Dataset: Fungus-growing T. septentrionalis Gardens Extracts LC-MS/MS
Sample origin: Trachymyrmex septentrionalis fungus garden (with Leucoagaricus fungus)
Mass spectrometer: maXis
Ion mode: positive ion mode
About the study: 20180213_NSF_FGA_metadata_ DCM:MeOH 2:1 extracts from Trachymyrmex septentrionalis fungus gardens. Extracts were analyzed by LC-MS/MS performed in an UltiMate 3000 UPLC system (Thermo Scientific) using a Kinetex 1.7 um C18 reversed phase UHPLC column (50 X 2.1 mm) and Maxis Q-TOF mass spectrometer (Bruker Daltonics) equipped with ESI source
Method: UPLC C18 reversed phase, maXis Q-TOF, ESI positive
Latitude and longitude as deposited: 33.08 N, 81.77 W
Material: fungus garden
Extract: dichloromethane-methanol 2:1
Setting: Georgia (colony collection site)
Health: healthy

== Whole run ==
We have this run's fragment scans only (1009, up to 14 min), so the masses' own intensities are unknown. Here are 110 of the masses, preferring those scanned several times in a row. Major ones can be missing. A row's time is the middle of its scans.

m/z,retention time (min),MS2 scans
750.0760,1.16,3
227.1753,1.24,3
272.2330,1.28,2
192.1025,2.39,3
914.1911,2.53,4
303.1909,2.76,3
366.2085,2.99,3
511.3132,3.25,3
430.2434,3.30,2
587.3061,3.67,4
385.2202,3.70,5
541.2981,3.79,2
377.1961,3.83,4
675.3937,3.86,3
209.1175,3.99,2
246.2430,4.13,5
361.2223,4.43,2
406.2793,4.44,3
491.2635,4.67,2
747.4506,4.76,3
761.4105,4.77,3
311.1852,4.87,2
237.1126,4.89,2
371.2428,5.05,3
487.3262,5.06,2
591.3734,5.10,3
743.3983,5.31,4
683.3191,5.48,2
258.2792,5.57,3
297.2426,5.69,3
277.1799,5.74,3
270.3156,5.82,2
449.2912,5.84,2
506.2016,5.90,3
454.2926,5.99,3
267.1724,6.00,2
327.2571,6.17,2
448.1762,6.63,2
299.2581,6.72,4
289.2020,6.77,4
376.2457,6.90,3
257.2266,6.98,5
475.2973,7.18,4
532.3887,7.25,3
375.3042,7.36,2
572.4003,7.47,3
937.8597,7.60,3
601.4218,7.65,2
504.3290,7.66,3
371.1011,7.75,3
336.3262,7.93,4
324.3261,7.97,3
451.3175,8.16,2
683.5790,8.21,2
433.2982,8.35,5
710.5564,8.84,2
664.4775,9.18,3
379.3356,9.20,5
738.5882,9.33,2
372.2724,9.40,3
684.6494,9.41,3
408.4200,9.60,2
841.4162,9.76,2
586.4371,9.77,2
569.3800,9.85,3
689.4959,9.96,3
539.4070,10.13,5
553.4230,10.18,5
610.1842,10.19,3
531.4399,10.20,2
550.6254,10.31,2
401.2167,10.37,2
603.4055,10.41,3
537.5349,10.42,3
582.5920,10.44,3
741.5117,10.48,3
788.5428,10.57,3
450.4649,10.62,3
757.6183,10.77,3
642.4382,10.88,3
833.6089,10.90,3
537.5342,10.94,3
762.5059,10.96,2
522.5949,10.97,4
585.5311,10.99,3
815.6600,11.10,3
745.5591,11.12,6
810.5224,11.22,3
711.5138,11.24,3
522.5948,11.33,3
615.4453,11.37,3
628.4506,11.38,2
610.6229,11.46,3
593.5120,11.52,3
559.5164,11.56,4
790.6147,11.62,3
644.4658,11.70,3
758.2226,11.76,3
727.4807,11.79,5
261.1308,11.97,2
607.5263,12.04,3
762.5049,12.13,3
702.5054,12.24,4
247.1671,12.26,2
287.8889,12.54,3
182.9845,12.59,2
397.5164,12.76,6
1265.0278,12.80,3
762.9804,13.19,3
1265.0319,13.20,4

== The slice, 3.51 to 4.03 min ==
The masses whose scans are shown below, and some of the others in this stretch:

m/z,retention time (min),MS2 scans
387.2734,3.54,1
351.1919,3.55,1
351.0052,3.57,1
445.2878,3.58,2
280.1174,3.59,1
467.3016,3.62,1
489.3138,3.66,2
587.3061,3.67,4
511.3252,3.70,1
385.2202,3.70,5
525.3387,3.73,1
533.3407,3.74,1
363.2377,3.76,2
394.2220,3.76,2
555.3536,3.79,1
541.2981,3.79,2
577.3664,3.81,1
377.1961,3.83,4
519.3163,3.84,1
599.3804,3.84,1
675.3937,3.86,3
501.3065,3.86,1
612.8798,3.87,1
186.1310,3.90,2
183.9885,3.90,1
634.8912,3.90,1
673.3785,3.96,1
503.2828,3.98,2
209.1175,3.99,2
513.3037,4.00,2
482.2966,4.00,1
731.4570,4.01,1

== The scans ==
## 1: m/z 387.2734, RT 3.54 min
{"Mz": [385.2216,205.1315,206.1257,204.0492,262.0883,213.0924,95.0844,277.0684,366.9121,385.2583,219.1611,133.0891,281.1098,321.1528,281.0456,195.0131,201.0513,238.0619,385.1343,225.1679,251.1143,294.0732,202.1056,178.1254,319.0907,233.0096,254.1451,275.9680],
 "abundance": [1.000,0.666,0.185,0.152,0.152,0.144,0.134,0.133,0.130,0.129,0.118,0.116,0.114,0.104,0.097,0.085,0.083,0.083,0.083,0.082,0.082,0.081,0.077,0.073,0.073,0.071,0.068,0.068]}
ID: Ion formula C20H36N4NaO2+; adduct and structure open. This scan alone may not settle the call. Some main peaks are unassigned, so the spectrum may be mixed.

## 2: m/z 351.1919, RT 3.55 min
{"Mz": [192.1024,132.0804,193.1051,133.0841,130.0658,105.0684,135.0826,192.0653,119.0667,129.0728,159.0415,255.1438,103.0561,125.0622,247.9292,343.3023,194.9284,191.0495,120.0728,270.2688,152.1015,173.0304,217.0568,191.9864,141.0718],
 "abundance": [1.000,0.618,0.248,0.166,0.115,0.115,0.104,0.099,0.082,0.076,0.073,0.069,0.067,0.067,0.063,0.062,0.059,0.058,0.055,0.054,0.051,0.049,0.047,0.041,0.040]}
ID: Small ions: 132.0804 C9H10N+, 130.0658 C9H8N+. Formula: undetermined. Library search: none.

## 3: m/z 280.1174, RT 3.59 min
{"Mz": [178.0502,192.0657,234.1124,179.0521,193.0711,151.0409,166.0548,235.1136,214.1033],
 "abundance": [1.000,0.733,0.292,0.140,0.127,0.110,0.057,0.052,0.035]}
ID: C14H18NO5+; most likely C14H17NO5 as [M+H]+. No structure assigned. Likely class: Carboxylic acids and derivatives.
Chance of each structure for C14H17NO5 [M+H]+: CC(C)CC(C(=O)O)N1Cc2c(O)cc(O)cc2C1=O (in silico): 0.22; none of these: 0.78
Assigned peaks: 178.0502 C9H8NO3+; 192.0657 C10H10NO3+; 234.1124 C13H16NO3+

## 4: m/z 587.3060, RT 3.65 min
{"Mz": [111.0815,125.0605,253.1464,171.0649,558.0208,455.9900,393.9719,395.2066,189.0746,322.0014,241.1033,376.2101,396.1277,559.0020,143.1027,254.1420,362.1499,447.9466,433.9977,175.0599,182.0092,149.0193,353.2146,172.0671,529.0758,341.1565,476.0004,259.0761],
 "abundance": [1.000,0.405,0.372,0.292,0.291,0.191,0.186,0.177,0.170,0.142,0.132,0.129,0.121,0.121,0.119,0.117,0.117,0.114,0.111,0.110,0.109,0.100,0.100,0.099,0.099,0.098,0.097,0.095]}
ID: Small ions: 125.0605 C7H9O2+, 111.0815 C7H11O+. Formula: undetermined. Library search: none.

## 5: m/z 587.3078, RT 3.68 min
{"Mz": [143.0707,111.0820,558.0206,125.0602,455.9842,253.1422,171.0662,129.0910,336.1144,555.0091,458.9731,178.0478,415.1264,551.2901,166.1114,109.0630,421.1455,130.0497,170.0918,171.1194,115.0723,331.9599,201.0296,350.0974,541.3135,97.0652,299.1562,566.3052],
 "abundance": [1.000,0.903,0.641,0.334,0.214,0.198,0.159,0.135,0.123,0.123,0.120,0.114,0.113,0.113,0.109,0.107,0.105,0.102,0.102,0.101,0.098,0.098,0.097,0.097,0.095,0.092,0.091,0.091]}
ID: Precursor loses 2 H2O to 551.2901. Small ions: 130.0497 C5H8NO3+. Formula: undetermined. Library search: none.

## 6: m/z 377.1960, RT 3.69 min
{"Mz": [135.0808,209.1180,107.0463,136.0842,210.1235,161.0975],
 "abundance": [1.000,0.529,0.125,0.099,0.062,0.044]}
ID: Tentatively Bisphenol A bis(2,3-dihydroxypropyl) ether, CC(C)(c1ccc(OCC(O)CO)cc1)c1ccc(OCC(O)CO)cc1 (C21H28O6, [M+H]+). This ion alone may not settle the call.
Assigned peaks: 135.0808 C9H11O+; 161.0975 C11H13O+; 209.1180 C12H17O3+

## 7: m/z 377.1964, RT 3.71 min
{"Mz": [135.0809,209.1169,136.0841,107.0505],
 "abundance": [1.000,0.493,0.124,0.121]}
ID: Bisphenol A bis(2,3-dihydroxypropyl) ether, C21H28O6, [M+H]+, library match (level 2). SMILES CC(C)(c1ccc(OCC(O)CO)cc1)c1ccc(OCC(O)CO)cc1. Belongs to Benzenoids / Benzene and substituted derivatives.
Assigned peaks: 107.0505 C7H7O+; 135.0809 C9H11O+; 209.1169 C12H17O3+ from *C(C)(C)c1ccc(OCC(O)CO)cc1

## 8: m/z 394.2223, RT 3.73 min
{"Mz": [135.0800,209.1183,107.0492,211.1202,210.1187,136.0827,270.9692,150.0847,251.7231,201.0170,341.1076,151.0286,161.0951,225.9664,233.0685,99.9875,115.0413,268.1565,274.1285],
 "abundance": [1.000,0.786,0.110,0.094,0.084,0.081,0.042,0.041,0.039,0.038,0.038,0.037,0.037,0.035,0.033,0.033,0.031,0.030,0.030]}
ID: Appears at about the same time as scan 7, and the two masses fit one molecule, C21H28O6, as [M+H]+ there and [M+NH4]+ here. Likely Bisphenol A bis(2,3-dihydroxypropyl) ether, CC(C)(c1ccc(OCC(O)CO)cc1)c1ccc(OCC(O)CO)cc1 (C21H28O6, [M+NH4]+). Likely class: Benzene and substituted derivatives.
Chance of each structure for C21H28O6 [M+NH4]+: Bisphenol A bis(2,3-dihydroxypropyl) ether, CC(C)(c1ccc(OCC(O)CO)cc1)c1ccc(OCC(O)CO)cc1: 0.87; none of these: 0.13
Assigned peaks: 107.0492 C7H7O+; 135.0800 C9H11O+; 209.1183 C12H17O3+ from *C(C)(C)c1ccc(OCC(O)CO)cc1

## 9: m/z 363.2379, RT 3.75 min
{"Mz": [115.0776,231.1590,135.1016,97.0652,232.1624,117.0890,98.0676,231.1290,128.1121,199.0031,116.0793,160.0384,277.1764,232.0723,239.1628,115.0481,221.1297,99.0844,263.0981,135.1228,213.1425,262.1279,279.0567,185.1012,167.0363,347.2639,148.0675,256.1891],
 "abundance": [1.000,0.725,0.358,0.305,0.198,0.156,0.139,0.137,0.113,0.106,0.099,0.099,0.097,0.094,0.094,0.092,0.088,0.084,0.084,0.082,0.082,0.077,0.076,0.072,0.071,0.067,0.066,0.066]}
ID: Tentative composition C18H35O7+. Some main peaks are unassigned, so the spectrum may be mixed.

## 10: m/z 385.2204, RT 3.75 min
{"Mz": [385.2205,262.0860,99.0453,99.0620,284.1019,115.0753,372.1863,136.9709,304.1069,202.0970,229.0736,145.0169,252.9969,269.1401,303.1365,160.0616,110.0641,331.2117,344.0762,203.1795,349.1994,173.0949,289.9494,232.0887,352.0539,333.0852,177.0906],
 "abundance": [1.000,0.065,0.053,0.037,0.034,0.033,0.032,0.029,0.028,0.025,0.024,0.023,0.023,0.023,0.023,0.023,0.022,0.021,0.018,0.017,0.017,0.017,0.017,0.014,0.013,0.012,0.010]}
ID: Precursor loses 2 H2O to 349.1994. Small ions: 99.0453 C5H7O2+. Formula: undetermined. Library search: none.

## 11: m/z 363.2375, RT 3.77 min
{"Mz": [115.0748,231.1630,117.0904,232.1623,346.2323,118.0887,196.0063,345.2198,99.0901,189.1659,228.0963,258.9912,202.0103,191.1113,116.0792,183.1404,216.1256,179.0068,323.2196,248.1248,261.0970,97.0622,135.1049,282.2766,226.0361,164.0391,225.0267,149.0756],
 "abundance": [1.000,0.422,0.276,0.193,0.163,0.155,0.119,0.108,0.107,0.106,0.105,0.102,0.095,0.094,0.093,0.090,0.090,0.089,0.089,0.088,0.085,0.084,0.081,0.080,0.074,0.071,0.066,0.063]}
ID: Tentative composition C18H35O7+.

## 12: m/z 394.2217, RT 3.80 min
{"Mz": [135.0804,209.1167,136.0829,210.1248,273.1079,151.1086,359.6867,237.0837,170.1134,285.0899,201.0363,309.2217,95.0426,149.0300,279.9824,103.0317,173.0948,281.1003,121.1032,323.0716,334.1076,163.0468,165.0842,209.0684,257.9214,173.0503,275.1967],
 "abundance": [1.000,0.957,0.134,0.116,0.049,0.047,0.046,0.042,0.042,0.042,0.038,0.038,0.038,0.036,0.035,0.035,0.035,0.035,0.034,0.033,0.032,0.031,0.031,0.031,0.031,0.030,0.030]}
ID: Comes out with scan 7, and the two masses fit one molecule, C21H28O6, as [M+H]+ there and [M+NH4]+ here. Likely Bisphenol A bis(2,3-dihydroxypropyl) ether, CC(C)(c1ccc(OCC(O)CO)cc1)c1ccc(OCC(O)CO)cc1 (C21H28O6, [M+NH4]+). Likely class: Benzene and substituted derivatives. This scan alone may not settle the call.
Chance of each structure for C21H28O6 [M+NH4]+: Bisphenol A bis(2,3-dihydroxypropyl) ether, CC(C)(c1ccc(OCC(O)CO)cc1)c1ccc(OCC(O)CO)cc1: 0.86; none of these: 0.14
Assigned peaks: 135.0804 C9H11O+; 209.1167 C12H17O3+ from *C(C)(C)c1ccc(OCC(O)CO)cc1; 210.1248 C12H18O3+•

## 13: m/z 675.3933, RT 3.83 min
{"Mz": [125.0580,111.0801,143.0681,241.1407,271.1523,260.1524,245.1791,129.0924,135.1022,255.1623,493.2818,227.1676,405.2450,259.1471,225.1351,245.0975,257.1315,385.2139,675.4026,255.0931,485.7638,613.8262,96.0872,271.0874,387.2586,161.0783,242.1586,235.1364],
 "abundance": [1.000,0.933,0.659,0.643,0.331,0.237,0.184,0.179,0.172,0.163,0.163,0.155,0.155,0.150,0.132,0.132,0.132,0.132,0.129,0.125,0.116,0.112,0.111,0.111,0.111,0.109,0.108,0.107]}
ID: Small ions: 135.1022 C6H15O3+, 129.0924 C7H13O2+. Formula: undetermined. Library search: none.

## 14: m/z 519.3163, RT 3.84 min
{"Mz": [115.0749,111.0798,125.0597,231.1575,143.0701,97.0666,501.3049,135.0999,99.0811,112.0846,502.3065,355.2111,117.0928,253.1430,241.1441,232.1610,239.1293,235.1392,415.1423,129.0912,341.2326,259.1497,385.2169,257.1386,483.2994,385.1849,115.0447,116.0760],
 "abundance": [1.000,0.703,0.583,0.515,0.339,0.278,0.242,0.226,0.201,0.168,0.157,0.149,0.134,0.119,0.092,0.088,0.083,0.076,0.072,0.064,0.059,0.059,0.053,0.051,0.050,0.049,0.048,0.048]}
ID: Precursor loses H2O to 501.3049. Ranked ion formulas (unconfirmed): C27H43N4O6+, score 0.13. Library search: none.

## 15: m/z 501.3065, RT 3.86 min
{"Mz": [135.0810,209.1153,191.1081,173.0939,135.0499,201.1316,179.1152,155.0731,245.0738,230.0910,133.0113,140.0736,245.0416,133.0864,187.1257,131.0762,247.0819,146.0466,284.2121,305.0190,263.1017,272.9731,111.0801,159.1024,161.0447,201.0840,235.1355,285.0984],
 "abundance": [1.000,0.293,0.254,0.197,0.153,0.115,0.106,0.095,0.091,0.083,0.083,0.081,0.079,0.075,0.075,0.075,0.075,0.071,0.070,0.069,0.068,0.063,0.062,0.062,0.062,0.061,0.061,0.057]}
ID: Small ions: 159.1024 C8H15O3+. Formula: undetermined. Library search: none.

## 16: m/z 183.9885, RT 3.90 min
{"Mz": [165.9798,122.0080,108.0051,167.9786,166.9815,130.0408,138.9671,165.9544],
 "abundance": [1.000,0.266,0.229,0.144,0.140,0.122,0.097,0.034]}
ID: Tentative composition C7H6NOS2+. The call may need more than this one scan.

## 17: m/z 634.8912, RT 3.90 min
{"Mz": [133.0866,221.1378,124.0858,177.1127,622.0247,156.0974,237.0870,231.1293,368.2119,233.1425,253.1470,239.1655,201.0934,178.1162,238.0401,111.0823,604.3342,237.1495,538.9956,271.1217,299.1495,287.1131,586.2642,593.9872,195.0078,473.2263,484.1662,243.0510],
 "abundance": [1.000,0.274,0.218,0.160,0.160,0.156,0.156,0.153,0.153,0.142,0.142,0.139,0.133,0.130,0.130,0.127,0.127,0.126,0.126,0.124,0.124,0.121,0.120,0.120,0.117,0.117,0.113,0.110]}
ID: Small ions: 133.0866 C6H13O3+. Often a marker: 133.0866 (polyethylene glycol unit); isomers are possible. Formula: undetermined. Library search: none.

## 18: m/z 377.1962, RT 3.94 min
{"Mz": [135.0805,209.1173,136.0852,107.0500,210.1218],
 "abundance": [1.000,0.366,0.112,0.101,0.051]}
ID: Likely Bisphenol A bis(2,3-dihydroxypropyl) ether, CC(C)(c1ccc(OCC(O)CO)cc1)c1ccc(OCC(O)CO)cc1 (C21H28O6, [M+H]+). Likely class: Benzene and substituted derivatives.
Chance of each structure for C21H28O6 [M+H]+: Bisphenol A bis(2,3-dihydroxypropyl) ether, CC(C)(c1ccc(OCC(O)CO)cc1)c1ccc(OCC(O)CO)cc1: 0.85; none of these: 0.15
Assigned peaks: 107.0500 C7H7O+; 135.0805 C9H11O+; 209.1173 C12H17O3+ from *C(C)(C)c1ccc(OCC(O)CO)cc1

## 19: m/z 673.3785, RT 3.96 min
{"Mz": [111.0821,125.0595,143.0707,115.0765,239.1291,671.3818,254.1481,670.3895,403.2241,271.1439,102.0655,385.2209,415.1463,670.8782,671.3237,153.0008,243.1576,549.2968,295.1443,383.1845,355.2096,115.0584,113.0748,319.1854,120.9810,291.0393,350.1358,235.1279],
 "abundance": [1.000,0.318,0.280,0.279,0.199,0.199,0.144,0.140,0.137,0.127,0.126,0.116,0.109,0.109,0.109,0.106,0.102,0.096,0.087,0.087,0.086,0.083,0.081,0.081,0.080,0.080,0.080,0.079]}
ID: Tentative composition C34H57O13+. Some main peaks are unassigned, so the spectrum may be mixed.

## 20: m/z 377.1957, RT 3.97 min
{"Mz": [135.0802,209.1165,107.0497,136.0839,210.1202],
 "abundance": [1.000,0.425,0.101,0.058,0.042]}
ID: Bisphenol A bis(2,3-dihydroxypropyl) ether, C21H28O6, [M+H]+, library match (level 2). SMILES CC(C)(c1ccc(OCC(O)CO)cc1)c1ccc(OCC(O)CO)cc1. Compound class: Benzene and substituted derivatives.
Assigned peaks: 107.0497 C7H7O+; 135.0802 C9H11O+; 209.1165 C12H17O3+ from *C(C)(C)c1ccc(OCC(O)CO)cc1

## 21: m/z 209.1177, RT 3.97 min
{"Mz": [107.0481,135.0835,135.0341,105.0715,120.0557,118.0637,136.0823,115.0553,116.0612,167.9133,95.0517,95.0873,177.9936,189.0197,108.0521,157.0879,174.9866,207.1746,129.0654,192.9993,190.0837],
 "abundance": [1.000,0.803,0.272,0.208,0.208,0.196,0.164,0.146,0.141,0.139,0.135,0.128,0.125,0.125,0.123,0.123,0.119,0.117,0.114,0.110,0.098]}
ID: Tentative composition C12H17O3+. Some main peaks are unassigned, so the spectrum may be mixed.

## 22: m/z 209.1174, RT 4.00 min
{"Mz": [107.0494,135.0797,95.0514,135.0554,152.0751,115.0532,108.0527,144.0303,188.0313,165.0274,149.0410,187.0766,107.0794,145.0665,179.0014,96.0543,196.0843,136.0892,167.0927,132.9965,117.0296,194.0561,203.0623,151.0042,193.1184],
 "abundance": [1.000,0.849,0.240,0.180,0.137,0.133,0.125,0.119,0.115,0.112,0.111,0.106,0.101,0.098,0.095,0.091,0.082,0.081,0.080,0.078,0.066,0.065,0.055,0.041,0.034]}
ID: C12H17O3+; most likely C12H16O3 as [M+H]+. No structure assigned.
Assigned peaks: 107.0494 C7H7O+; 115.0532 C9H7+; 135.0797 C9H11O+

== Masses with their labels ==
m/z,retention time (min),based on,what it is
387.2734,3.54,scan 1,probably C20H36N4NaO2+ (the spectrum may be mixed)
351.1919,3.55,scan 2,unlabelled
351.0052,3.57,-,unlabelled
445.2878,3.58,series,"likely a PEG-type polymer or detergent, in a series 44.026 Da apart in neutral mass"
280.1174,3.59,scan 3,probably C14H17NO5 [M+H]+
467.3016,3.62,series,"likely a PEG-type polymer or detergent, in a series 44.026 Da apart in neutral mass"
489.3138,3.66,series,"likely a PEG-type polymer or detergent, in a series 44.026 Da apart in neutral mass"
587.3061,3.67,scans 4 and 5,unlabelled
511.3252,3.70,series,"likely a PEG-type polymer or detergent, in a series 44.026 Da apart in neutral mass"
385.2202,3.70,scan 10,unlabelled
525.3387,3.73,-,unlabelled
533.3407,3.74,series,"likely a PEG-type polymer or detergent, in a series 44.026 Da apart in neutral mass"
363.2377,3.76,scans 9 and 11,tentatively C18H35O7+ (the spectrum may be mixed)
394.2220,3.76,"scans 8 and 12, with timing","probably [M+NH4]+ of the molecule that gives 377.1961 (putatively Bisphenol A bis(2,3-dihydroxypropyl) ether), usually a lab contaminant"
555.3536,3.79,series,"likely a PEG-type polymer or detergent, in a series 44.026 Da apart in neutral mass"
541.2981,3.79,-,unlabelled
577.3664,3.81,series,"likely a PEG-type polymer or detergent, in a series 44.026 Da apart in neutral mass"
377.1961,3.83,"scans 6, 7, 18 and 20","putatively Bisphenol A bis(2,3-dihydroxypropyl) ether, C21H28O6 [M+H]+, usually a lab contaminant"
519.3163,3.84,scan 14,unlabelled
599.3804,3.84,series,"likely a PEG-type polymer or detergent, in a series 44.026 Da apart in neutral mass"
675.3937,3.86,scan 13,unlabelled
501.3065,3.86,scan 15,unlabelled
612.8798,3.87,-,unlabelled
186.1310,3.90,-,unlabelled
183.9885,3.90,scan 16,tentatively C7H6NOS2+
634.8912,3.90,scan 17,unlabelled
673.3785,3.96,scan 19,tentatively C34H57O13+ (the spectrum may be mixed)
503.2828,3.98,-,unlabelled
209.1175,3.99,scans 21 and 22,probably C12H16O3 [M+H]+
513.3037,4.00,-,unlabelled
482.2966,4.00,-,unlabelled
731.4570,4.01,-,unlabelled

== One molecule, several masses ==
- At 3.83 min, 2 masses probably come from one molecule, putatively Bisphenol A bis(2,3-dihydroxypropyl) ether (C21H28O6), usually a lab contaminant: 377.1961 [M+H]+ and 394.2220 [M+NH4]+.